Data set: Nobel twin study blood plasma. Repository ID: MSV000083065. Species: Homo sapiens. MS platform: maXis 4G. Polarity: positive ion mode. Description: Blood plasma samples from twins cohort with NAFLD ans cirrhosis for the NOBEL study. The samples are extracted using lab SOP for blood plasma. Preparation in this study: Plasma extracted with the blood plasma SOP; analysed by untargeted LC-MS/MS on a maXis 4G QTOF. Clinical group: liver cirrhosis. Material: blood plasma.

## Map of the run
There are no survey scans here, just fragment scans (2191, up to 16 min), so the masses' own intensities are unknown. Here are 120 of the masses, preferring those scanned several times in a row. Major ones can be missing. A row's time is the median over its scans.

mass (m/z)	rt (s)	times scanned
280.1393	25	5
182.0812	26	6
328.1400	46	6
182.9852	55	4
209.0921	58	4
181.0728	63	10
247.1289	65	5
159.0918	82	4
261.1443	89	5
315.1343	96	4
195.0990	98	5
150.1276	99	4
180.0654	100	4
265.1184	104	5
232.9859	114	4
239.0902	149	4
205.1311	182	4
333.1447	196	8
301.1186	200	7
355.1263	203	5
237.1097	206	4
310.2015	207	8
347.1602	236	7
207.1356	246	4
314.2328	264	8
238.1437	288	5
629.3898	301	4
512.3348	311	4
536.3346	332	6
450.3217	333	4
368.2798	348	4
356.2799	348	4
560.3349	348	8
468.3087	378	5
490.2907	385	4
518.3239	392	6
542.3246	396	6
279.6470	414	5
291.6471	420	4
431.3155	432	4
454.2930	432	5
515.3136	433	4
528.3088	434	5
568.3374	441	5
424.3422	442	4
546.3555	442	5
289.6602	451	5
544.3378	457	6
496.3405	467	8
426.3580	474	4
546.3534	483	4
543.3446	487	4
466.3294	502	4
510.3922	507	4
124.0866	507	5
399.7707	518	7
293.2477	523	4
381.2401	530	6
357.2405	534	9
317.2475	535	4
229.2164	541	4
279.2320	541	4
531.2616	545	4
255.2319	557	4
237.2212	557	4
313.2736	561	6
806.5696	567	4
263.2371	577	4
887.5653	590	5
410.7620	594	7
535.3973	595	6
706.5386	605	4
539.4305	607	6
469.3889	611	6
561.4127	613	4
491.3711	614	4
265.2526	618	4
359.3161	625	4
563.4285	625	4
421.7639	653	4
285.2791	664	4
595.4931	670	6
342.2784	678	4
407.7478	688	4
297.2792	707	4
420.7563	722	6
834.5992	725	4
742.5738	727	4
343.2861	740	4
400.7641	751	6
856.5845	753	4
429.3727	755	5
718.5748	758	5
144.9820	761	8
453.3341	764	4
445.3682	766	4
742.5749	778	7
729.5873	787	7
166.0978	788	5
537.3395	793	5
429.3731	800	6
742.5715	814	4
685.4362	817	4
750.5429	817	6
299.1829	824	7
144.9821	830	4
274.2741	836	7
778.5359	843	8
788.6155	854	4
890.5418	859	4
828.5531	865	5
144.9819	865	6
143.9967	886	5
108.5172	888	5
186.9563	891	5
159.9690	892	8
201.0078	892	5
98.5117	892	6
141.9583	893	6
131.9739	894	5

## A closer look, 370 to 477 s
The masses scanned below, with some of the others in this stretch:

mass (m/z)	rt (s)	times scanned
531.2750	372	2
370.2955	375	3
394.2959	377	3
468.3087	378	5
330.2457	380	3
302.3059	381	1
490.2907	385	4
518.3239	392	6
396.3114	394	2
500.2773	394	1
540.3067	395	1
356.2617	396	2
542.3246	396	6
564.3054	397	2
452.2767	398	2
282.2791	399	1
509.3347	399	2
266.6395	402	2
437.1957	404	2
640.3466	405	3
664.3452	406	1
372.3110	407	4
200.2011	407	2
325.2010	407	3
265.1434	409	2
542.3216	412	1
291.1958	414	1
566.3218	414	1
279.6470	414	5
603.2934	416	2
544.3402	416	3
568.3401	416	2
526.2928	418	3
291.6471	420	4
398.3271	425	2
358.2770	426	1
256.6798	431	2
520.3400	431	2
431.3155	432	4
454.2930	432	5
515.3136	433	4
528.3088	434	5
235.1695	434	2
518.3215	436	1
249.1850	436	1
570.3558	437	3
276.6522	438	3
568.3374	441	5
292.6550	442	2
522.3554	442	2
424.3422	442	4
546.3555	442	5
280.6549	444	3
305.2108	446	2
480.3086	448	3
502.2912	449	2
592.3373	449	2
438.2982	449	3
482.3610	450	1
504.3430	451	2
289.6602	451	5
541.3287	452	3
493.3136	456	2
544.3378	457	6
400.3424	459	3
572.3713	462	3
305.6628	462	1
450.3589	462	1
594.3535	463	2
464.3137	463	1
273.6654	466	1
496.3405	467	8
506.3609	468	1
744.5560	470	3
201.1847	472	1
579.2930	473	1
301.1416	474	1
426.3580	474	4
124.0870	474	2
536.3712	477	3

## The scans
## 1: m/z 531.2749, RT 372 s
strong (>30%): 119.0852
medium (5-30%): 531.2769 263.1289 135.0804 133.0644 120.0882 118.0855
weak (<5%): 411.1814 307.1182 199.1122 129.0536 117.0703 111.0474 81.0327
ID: Low-mass fragments fit 135.0804 C9H11O+, 119.0852 C9H11+, 118.0855 C5H12NO2+. No confident formula. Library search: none.

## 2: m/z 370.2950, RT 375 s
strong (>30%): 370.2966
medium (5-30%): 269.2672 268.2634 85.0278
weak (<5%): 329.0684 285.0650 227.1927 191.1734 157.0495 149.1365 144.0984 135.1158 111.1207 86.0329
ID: Low-mass fragments fit 157.0495 C7H9O4+, 85.0278 C4H5O2+. Candidate ion formulas, none certain: C21H40NO4+, score 0.09. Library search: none.

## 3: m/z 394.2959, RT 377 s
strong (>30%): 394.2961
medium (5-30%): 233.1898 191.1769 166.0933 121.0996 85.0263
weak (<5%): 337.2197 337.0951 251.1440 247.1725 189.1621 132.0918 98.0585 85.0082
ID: Ion formula probably C23H40NO4+. This scan alone may not settle the call.

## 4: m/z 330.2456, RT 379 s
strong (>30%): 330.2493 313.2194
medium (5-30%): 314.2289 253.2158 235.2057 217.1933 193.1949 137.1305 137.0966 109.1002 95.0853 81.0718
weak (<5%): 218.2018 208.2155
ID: Mass differences fit NH3 to 313.2194. Ion formula probably C18H36NO2S+. This scan alone may not settle the call. Estimated probability 0.75.

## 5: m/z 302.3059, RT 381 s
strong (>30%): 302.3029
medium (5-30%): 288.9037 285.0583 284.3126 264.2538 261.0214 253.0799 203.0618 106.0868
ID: Ion formula C18H40NO2+; adduct and structure open. This scan alone may not settle the call.

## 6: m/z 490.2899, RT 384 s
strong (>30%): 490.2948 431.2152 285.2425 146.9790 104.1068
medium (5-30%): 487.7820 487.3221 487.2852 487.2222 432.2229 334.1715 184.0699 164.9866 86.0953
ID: Mass differences fit C3H9N to 431.2152. Low-mass fragments fit 104.1068 C5H14NO+. Often a marker: 104.1068 (choline); isomers are possible. Candidate ion formulas, none certain: C22H46NNaO7P+, score 0.33. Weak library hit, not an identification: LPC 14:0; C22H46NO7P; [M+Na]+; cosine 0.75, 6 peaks.

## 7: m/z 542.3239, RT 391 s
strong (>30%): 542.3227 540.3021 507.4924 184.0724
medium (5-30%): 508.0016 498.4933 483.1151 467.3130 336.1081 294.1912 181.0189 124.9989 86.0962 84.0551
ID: A weak lead: LPC 20:5, C28H48NO7P, [M+H]+.

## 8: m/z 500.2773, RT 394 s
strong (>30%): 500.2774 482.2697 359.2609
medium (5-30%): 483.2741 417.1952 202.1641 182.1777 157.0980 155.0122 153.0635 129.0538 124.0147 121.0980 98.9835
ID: Ion formula probably C25H43NO7P+.

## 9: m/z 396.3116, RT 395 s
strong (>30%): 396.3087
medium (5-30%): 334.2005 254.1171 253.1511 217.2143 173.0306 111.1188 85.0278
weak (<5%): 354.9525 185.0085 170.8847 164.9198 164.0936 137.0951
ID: Ion formula C23H42NO4+; adduct and structure open. This scan alone may not settle the call.

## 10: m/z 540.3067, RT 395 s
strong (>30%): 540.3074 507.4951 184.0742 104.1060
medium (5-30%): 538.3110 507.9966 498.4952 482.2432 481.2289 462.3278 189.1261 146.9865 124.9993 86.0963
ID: Ion formula probably C26H48NNaO7P+.

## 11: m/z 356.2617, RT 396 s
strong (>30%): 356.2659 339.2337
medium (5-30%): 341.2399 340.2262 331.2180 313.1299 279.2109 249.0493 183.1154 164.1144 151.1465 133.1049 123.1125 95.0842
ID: Mass differences fit NH3 to 339.2337. No confident formula. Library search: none.

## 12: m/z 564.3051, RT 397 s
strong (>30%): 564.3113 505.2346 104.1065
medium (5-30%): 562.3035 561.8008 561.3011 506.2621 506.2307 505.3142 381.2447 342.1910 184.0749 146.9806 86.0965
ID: Elutes with scan 7, and the two masses fit one molecule, C28H48NO7P, as [M+H]+ there and [M+Na]+ here. Without that clue: Low-mass fragments fit 104.1065 C5H14NO+, 86.0965 C5H12N+. Often a marker: 104.1065 (choline); isomers are possible. No confident formula. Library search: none.

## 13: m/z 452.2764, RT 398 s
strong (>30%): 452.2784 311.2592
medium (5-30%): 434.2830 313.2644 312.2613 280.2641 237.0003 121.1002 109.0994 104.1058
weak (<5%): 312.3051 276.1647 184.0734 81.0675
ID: Ion formula C21H43NO7P+; adduct and structure open. This scan alone may not settle the call.

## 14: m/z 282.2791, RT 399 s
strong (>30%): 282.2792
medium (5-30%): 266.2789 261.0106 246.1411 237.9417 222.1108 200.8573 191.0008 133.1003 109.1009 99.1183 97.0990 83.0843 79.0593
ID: Assigned product ions: 133.1003 C10H13+, 109.1009 C8H13+, 83.0843 C6H11+. Ion formula probably C18H36NO+. Possibly formed in the source.

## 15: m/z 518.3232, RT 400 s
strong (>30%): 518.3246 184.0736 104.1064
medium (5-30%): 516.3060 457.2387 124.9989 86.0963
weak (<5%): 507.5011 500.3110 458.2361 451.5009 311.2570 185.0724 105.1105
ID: Lipid: LPC 18:3 (C26H48NO7P, [M+H]+). The chain is known only by its carbons and double bonds.

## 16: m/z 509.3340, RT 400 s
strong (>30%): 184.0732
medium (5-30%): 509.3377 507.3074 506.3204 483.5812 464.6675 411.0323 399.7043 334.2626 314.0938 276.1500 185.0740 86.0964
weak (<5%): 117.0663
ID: Ion formula probably C24H50N2O7P+. This scan alone may not settle the call. Estimated probability 0.72.
Possible structures for C24H49N2O7P [M+H]+ (probability): CCCCCCCCCCCCCCCC(=O)NC(COP(=O)([O-])OCC[N+](C)(C)C)C(=O)O: 14%; not listed: 86%

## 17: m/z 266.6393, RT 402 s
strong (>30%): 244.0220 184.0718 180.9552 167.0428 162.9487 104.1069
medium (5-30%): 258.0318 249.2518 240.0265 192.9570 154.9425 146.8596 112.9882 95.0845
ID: No confident formula. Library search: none.

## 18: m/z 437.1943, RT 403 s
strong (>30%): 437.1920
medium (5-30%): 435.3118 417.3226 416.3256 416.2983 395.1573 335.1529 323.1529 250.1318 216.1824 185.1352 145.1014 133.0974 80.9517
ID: Ion formula probably C24H30NaO6+. This scan alone may not settle the call.

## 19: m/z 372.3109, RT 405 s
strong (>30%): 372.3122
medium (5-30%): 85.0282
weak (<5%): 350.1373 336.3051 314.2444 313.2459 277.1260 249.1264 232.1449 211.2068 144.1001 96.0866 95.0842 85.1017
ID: Low-mass fragments fit 85.0282 C4H5O2+. No confident formula. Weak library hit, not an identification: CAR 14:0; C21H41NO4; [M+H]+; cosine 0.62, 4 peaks.

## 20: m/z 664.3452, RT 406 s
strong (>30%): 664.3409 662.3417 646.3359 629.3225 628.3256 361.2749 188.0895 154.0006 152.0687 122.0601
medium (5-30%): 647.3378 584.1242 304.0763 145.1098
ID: Ion formula probably C31H55NO12P+. This scan alone may not settle the call.

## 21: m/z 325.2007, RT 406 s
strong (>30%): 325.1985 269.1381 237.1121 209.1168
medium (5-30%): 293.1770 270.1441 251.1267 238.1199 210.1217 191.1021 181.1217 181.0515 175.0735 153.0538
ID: Mass differences fit C4H8 to 269.1381. Likely formula C18H28O5 ([M+H]+, ion C18H29O5+). Estimated probability 0.80.

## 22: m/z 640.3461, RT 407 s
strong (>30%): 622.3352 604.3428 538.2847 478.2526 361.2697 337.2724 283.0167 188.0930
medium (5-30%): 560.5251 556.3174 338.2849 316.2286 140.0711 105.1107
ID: Assigned product ions: 622.3352 C29H53NO11P+, 337.2724 C21H37O3+, 140.0711 C7H10NO2+. Ion formula probably C29H55NO12P+.

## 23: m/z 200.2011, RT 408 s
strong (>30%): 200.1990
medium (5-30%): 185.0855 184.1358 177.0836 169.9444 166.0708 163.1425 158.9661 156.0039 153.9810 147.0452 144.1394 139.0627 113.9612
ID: Ion formula C12H26NO+; adduct and structure open. This scan alone may not settle the call.

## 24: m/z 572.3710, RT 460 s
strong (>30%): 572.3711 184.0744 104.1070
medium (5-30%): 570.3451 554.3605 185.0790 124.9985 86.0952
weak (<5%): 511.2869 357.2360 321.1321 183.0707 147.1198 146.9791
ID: A weak lead: LPC 22:4, C30H54NO7P, [M+H]+. This scan alone may not settle the call. Estimated probability 0.60.

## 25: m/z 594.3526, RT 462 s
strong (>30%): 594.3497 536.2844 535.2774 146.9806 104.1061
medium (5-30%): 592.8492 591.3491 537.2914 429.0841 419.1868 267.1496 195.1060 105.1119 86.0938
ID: Appears at about the same time as scan 24, and together they fit one molecule, C30H54NO7P, as [M+H]+ there and [M+Na]+ here. Mass differences fit C3H9N to 535.2774. A weak lead: LPC 22:4, C30H54NO7P, [M+Na]+. Estimated probability 0.65.

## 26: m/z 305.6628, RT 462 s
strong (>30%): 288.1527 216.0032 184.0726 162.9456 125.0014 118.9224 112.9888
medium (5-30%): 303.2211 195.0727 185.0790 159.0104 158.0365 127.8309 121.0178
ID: No confident formula. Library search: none.

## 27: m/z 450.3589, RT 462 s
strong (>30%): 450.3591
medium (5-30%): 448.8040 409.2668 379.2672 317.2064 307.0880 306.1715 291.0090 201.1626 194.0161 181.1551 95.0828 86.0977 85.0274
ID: Ion formula C27H48NO4+; adduct and structure open. This scan alone may not settle the call.

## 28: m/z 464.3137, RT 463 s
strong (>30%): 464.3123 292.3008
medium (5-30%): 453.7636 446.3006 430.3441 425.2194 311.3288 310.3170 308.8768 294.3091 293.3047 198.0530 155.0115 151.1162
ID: Peaks explained: 446.3006 C23H45NO5P+, 198.0530 C5H13NO5P+. Ion formula C23H47NO6P+; adduct and structure open.

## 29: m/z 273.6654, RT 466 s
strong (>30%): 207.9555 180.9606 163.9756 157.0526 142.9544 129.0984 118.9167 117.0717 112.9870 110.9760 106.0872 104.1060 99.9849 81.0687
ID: Likely inorganic or metal-containing ion. This scan alone may not settle the call. Estimated probability 0.78.

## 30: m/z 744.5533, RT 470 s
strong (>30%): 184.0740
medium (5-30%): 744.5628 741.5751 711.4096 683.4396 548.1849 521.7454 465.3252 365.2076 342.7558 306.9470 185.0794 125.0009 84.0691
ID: Ion formula C41H79NO8P+; adduct and structure open.

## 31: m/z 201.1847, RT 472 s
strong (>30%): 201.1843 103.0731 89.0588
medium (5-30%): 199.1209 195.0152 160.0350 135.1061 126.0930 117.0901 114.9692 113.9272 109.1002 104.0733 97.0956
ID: Assigned product ions: 117.0901 C6H13O2+, 109.1002 C8H13+. Likely formula C12H24O2 ([M+H]+, ion C12H25O2+).

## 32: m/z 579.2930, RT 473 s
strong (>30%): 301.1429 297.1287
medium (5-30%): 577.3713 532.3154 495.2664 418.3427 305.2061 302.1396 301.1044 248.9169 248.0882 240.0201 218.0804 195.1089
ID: Ion formula probably C32H44NaO8+. This scan alone may not settle the call. Estimated probability 0.84.

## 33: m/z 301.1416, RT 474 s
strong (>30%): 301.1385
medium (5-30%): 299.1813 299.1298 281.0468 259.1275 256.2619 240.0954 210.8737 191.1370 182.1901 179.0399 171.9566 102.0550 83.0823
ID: Ion formula probably C16H22NaO4+. This scan alone may not settle the call.

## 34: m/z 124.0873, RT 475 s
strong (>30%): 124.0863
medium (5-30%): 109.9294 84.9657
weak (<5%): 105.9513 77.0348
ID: Ion formula C6H10N3+; adduct and structure open. This scan alone may not settle the call.

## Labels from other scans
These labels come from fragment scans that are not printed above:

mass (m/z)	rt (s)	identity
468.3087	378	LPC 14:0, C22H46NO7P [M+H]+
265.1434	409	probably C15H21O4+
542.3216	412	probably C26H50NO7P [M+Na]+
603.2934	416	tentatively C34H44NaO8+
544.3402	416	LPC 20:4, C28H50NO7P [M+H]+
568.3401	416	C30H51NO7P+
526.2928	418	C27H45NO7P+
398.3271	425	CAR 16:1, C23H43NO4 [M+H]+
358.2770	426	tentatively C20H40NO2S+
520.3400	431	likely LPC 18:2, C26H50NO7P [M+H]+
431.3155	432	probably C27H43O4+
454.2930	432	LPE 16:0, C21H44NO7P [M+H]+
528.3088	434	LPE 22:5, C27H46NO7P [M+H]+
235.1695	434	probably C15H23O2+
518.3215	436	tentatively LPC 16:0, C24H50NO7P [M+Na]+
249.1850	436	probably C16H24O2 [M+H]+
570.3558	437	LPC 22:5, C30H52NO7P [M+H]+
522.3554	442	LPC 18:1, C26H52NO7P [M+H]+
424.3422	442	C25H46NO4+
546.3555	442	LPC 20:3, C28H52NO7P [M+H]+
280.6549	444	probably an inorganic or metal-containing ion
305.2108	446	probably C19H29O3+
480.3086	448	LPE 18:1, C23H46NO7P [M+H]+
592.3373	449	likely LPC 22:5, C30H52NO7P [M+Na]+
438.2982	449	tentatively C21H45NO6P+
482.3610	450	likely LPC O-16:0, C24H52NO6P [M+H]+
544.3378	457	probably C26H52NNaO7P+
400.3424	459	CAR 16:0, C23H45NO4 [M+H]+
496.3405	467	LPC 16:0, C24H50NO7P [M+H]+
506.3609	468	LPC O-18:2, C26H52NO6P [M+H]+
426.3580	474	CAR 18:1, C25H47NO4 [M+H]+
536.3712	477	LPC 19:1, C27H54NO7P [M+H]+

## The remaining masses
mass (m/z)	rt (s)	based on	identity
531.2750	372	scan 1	unknown
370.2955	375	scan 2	unknown
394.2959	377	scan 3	tentatively C23H40NO4+
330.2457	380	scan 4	tentatively C18H36NO2S+
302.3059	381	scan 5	probably C18H40NO2+
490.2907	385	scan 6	unknown
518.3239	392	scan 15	LPC 18:3, C26H48NO7P [M+H]+
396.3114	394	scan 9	probably C23H42NO4+
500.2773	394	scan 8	tentatively C25H43NO7P+
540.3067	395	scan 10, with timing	probably [M+Na]+ of the molecule that gives 518.3239 (LPC 18:3)
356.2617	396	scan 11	unknown
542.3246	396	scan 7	tentatively LPC 20:5, C28H48NO7P [M+H]+
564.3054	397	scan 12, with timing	probably [M+Na]+ of the molecule that gives 542.3246 (tentatively LPC 20:5)
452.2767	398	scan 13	probably C21H43NO7P+
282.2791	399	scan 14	tentatively C18H36NO+
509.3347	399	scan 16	tentatively C24H50N2O7P+
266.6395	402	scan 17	unknown
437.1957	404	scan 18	tentatively C24H30NaO6+
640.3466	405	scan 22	tentatively C29H55NO12P+
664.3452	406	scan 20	tentatively C31H55NO12P+
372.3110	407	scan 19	unknown
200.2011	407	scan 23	probably C12H26NO+
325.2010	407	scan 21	probably C18H28O5 [M+H]+
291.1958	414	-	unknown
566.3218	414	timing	probably [M+Na]+ of the molecule that gives 544.3402 (LPC 20:4)
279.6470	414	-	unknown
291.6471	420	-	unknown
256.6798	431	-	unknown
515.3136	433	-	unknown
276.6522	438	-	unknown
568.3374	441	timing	probably [M+Na]+ of the molecule that gives 546.3555 (LPC 20:3)
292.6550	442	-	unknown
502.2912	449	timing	probably [M+Na]+ of the molecule that gives 480.3086 (LPE 18:1)
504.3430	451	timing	probably [M+Na]+ of the molecule that gives 482.3610 (likely LPC O-16:0)
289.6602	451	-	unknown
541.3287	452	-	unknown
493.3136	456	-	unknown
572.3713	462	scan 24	tentatively LPC 22:4, C30H54NO7P [M+H]+
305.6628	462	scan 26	unknown
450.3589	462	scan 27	probably C27H48NO4+
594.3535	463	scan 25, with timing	probably [M+Na]+ of the molecule that gives 572.3713 (tentatively LPC 22:4)
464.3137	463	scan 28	probably C23H47NO6P+
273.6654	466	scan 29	probably an inorganic or metal-containing ion
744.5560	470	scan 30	probably C41H79NO8P+
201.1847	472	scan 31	probably C12H24O2 [M+H]+
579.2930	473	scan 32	tentatively C32H44NaO8+
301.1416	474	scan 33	tentatively C16H22NaO4+
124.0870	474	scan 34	probably C6H10N3+

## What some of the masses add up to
- At 392 s, 2 masses probably come from one molecule, LPC 18:3 (C26H48NO7P): 518.3239 [M+H]+ and 540.3067 [M+Na]+.
- At 396 s, 2 masses probably come from one molecule, tentatively LPC 20:5 (C28H48NO7P): 542.3246 [M+H]+ and 564.3054 [M+Na]+.
- At 416 s, 2 masses probably come from one molecule, LPC 20:4 (C28H50NO7P): 544.3402 [M+H]+ and 566.3218 [M+Na]+.
- At 442 s, 2 masses probably come from one molecule, LPC 20:3 (C28H52NO7P): 546.3555 [M+H]+ and 568.3374 [M+Na]+.
- At 448 s, 2 masses probably come from one molecule, LPE 18:1 (C23H46NO7P): 480.3086 [M+H]+ and 502.2912 [M+Na]+.
- At 450 s, 2 masses probably come from one molecule, likely LPC O-16:0 (C24H52NO6P): 482.3610 [M+H]+ and 504.3430 [M+Na]+.
- At 462 s, 2 masses probably come from one molecule, tentatively LPC 22:4 (C30H54NO7P): 572.3713 [M+H]+ and 594.3535 [M+Na]+.